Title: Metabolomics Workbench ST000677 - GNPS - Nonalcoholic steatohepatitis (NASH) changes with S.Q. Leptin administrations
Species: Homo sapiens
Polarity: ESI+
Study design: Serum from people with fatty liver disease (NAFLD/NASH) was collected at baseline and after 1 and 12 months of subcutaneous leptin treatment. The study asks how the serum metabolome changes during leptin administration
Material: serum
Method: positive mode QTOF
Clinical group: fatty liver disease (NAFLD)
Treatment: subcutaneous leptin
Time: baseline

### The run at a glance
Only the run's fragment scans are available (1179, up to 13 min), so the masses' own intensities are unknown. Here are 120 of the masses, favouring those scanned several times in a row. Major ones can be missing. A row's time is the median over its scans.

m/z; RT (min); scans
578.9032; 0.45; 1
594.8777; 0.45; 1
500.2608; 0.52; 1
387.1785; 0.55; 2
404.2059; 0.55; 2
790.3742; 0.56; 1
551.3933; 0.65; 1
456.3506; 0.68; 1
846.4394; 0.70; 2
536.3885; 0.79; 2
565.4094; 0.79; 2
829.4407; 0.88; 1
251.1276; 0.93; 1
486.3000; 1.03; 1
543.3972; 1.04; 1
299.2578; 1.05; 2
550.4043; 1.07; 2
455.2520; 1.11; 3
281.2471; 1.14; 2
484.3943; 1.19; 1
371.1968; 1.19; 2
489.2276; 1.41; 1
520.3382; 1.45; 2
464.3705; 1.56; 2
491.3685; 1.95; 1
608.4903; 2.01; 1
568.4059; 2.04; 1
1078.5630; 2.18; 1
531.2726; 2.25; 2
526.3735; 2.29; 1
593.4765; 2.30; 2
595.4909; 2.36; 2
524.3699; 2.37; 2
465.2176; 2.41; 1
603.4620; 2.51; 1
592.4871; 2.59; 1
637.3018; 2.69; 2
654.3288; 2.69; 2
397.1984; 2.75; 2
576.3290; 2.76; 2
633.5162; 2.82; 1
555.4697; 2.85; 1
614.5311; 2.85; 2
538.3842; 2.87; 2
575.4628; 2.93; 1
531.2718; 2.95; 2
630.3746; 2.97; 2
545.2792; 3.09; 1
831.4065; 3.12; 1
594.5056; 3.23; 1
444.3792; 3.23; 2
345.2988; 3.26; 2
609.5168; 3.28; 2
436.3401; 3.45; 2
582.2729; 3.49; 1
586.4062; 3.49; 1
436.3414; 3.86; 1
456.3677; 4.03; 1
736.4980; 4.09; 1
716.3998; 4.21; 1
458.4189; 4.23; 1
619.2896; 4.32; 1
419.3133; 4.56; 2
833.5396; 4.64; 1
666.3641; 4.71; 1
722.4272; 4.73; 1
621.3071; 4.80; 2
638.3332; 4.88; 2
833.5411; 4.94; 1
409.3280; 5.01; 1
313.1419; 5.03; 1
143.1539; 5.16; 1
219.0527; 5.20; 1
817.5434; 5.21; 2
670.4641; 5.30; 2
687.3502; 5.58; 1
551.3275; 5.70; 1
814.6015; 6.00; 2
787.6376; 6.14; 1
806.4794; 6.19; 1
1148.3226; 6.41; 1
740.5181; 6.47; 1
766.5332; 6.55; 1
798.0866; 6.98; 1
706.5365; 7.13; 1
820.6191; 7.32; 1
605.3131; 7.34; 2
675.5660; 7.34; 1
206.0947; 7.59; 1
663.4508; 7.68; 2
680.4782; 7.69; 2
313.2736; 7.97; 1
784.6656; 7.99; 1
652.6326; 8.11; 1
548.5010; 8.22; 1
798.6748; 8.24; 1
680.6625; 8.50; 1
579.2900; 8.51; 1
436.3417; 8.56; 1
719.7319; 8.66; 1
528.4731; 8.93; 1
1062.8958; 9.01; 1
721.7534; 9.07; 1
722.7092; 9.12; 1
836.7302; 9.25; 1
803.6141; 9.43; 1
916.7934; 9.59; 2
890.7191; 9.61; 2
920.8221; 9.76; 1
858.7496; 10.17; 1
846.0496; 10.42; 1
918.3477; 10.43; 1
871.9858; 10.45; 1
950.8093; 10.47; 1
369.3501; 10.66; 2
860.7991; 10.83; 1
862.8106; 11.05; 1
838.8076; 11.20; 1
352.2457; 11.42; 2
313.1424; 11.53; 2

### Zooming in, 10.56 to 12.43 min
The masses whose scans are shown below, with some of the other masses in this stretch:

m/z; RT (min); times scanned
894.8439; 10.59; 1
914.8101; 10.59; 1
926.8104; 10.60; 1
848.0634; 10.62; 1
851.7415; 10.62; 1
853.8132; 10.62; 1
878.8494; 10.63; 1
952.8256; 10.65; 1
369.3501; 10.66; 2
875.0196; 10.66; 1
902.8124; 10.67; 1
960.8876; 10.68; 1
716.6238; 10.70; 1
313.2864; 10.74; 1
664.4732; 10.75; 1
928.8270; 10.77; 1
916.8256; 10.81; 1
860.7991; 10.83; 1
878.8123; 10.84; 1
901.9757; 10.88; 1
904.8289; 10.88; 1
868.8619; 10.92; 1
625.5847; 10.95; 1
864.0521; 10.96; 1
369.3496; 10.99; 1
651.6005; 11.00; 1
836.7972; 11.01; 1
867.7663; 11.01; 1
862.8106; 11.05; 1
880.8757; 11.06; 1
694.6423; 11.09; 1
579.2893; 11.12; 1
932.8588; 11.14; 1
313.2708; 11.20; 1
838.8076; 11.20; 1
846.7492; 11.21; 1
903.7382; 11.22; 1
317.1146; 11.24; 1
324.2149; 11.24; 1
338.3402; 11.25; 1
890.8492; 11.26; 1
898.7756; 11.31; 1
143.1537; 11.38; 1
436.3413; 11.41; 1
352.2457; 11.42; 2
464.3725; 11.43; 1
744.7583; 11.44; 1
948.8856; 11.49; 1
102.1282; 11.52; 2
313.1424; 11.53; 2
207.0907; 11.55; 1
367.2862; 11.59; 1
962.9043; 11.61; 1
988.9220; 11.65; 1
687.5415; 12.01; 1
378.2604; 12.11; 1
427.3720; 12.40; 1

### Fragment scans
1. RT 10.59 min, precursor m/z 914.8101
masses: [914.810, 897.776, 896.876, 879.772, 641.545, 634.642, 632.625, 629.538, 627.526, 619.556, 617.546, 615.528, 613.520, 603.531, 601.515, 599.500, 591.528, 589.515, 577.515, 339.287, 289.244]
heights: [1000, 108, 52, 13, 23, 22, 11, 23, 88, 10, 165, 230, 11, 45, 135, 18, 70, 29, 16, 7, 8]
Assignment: The ion is C58H108NO6+.

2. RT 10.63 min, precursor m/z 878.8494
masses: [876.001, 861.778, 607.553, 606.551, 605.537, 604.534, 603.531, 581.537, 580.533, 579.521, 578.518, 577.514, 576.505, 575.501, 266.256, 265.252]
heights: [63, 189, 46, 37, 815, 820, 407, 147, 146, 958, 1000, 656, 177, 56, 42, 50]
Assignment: Ion formula probably C56H112NO5+. Much of the strong signal is not assigned to this ion.

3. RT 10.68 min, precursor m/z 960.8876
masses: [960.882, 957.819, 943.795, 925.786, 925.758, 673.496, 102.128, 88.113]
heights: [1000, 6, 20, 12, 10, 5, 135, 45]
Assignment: Low-mass fragments fit 102.128 C6H16N+, 88.113 C5H14N+. No confident formula. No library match.

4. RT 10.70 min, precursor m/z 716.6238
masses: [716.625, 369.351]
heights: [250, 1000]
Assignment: A weak lead: CE 22:5, C49H78O2, [M+NH4]+.
Assigned peaks: 369.351 C27H45+; 716.625 C49H82NO2+ precursor

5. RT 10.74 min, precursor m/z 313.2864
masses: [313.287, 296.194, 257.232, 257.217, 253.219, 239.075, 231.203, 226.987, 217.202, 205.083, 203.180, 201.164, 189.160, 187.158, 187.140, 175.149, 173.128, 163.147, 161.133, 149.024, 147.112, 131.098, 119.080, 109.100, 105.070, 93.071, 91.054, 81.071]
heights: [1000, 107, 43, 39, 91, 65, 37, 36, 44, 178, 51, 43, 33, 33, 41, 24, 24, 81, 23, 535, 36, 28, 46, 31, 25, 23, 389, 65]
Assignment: Low-mass fragments fit 147.112 C6H15N2O2+, 119.080 C4H11N2O2+, 91.054 C7H7+, 81.071 C6H9+. Possible markers: 91.054 (benzyl or tropylium). No confident formula. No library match.

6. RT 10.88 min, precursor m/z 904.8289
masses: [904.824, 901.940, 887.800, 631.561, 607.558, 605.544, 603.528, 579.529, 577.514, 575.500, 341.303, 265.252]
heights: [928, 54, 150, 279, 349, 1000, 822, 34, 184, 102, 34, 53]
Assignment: The ion is C57H110NO6+.

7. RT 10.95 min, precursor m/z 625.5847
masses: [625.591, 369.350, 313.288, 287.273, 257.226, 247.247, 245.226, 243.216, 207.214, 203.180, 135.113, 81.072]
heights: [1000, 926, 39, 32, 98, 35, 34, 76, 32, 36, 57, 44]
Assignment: Tentatively Cholesteryl palmitate, CCCCCCCCCCCCCCCC(=O)OC1CCC2(C)C(=CCC3C2CCC2(C)C(C(C)CCCC(C)C)CCC32)C1 or a related isomer (C43H76O2, [M+H]+). A better scan would help confirm this.
Assigned peaks: 257.226 C19H29+; 313.288 C23H37+; 369.350 C27H45+; 625.591 C43H77O2+ precursor

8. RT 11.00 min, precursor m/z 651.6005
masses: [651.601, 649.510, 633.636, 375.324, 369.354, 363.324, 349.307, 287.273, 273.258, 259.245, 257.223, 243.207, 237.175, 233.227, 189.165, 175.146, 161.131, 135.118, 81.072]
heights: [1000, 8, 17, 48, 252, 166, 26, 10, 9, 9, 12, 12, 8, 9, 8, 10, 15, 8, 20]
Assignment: A weak lead: CE 18:1, C45H78O2, [M+H]+.
Assigned peaks: 161.131 C12H17+; 287.273 C21H35+; 363.324 C24H43O2+; 369.354 C27H45+; 375.324 C25H43O2+; 651.601 C45H79O2+ precursor

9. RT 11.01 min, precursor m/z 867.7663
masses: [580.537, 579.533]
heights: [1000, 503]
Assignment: The ion is C55H104NaO5+. Another ion of the same compound would help confirm this.

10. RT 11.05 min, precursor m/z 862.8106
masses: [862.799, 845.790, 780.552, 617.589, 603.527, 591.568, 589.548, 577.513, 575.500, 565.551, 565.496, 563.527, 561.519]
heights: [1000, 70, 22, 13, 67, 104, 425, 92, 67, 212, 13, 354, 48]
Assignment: The ion is C55H108NO5+. Class: Glycerolipids. A better scan would help confirm this.
Assigned peaks: 565.551 C37H73O3+; 591.568 C39H75O3+; 845.790 C55H105O5+

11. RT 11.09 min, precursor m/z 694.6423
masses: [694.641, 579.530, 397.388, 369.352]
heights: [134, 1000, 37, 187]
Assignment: Ranked ion formulas (unconfirmed): C42H84N3O4+ 0.43. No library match.

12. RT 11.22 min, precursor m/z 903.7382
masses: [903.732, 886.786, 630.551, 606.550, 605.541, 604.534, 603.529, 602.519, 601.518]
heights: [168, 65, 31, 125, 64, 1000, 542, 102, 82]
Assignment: Ion formula probably C57H100NaO6+. Another ion of the same compound would help confirm this.

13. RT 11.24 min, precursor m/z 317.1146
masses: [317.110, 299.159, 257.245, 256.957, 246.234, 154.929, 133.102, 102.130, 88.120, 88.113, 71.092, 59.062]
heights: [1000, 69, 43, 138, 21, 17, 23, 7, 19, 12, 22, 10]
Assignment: Low-mass fragments fit 133.102 C10H13+, 88.113 C5H14N+. No confident formula. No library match.

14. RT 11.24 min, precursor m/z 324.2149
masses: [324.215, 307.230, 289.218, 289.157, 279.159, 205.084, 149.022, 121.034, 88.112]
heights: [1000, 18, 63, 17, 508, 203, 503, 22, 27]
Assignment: Neutral losses: C2H7N to 279.159. Low-mass fragments fit 88.112 C5H14N+. No confident formula. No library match.

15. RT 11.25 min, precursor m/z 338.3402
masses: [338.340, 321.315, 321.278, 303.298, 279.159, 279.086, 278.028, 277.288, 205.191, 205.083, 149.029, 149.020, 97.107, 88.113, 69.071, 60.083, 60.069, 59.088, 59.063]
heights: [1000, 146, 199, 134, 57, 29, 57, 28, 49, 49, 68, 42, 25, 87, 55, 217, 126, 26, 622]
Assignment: Ion formula probably C22H44NO+. The call may need more than this one scan.

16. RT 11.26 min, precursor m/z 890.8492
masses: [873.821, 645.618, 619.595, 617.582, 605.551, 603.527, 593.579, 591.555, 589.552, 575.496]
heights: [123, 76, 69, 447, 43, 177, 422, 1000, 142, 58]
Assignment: Ion formula probably C57H112NO5+.
Assigned peaks: 589.552 C39H73O3+; 605.551 C39H73O4+; 617.582 C41H77O3+; 645.618 C43H81O3+; 873.821 C57H109O5+

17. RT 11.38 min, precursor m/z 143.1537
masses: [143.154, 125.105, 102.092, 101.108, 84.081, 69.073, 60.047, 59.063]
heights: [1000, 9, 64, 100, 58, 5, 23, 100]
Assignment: C8H19N2+; most likely C8H18N2 as [M+H]+. No structure assigned.

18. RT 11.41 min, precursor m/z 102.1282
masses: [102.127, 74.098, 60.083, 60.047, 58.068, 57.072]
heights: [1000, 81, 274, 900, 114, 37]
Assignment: Ion formula probably C6H16N+. Much of the strong signal is not assigned to this ion.

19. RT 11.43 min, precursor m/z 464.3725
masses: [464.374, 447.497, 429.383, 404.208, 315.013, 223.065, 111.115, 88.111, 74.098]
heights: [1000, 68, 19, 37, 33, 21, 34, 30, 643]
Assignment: Ion formula probably C28H50NO4+. A better scan would help confirm this.

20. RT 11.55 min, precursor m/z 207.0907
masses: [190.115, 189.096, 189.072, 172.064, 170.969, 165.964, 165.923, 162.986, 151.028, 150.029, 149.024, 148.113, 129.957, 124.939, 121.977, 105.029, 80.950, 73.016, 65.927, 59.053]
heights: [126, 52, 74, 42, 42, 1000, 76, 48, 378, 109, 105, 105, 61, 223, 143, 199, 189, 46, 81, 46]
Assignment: Reads as calcium adduct ion (CaC8H18NONa+).

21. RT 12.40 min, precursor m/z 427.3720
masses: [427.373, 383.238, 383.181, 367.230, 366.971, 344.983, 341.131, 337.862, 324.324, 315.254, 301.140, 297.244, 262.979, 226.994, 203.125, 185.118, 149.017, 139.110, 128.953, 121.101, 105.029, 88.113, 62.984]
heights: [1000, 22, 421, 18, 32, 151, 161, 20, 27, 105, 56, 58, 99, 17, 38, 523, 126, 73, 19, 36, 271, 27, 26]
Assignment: Low-mass fragments fit 121.101 C9H13+, 88.113 C5H14N+. No confident formula. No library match.

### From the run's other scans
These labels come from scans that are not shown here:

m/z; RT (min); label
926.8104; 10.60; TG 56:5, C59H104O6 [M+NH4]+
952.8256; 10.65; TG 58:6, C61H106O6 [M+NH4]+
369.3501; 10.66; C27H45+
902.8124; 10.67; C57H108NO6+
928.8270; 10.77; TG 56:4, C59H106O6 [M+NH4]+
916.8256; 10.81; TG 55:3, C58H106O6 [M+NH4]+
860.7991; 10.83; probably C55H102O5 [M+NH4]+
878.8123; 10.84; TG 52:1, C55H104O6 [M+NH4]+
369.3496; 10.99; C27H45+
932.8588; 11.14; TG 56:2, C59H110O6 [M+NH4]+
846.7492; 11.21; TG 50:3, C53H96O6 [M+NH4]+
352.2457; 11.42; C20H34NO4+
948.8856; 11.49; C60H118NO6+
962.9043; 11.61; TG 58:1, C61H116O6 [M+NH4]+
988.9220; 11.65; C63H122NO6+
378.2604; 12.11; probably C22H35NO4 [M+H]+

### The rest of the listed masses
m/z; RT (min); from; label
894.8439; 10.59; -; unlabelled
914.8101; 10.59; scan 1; probably C58H108NO6+
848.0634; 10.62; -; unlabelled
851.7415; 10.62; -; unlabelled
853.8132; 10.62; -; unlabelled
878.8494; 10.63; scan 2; tentatively C56H112NO5+ (the spectrum may be mixed)
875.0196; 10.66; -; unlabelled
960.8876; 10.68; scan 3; unlabelled
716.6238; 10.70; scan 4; tentatively CE 22:5, C49H78O2 [M+NH4]+
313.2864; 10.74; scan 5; unlabelled
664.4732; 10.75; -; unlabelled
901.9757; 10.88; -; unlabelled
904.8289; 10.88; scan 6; probably C57H110NO6+
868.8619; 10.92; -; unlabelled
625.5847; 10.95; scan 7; tentatively Cholesteryl palmitate or an isomer, C43H76O2 [M+H]+
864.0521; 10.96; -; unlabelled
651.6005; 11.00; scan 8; tentatively CE 18:1, C45H78O2 [M+H]+
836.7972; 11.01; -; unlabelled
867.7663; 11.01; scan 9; probably C55H104NaO5+
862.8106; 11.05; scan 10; probably C55H108NO5+
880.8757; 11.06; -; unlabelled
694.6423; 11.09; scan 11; unlabelled
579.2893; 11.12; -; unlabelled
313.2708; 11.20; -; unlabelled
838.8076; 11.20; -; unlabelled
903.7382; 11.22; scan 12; tentatively C57H100NaO6+
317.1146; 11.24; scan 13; unlabelled
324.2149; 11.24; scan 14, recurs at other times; unlabelled (perhaps background, or a peak's tail)
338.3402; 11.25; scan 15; tentatively C22H44NO+
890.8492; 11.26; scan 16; tentatively C57H112NO5+
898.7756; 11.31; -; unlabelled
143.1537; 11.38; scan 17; probably C8H18N2 [M+H]+
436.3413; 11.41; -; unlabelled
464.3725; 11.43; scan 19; tentatively C28H50NO4+
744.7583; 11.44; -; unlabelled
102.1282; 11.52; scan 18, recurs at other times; tentatively C6H16N+ (the spectrum may be mixed) (perhaps background, or a peak's tail)
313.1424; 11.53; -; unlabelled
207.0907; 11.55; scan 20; probably a calcium adduct ion
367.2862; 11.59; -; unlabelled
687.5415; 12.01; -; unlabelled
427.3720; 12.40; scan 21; unlabelled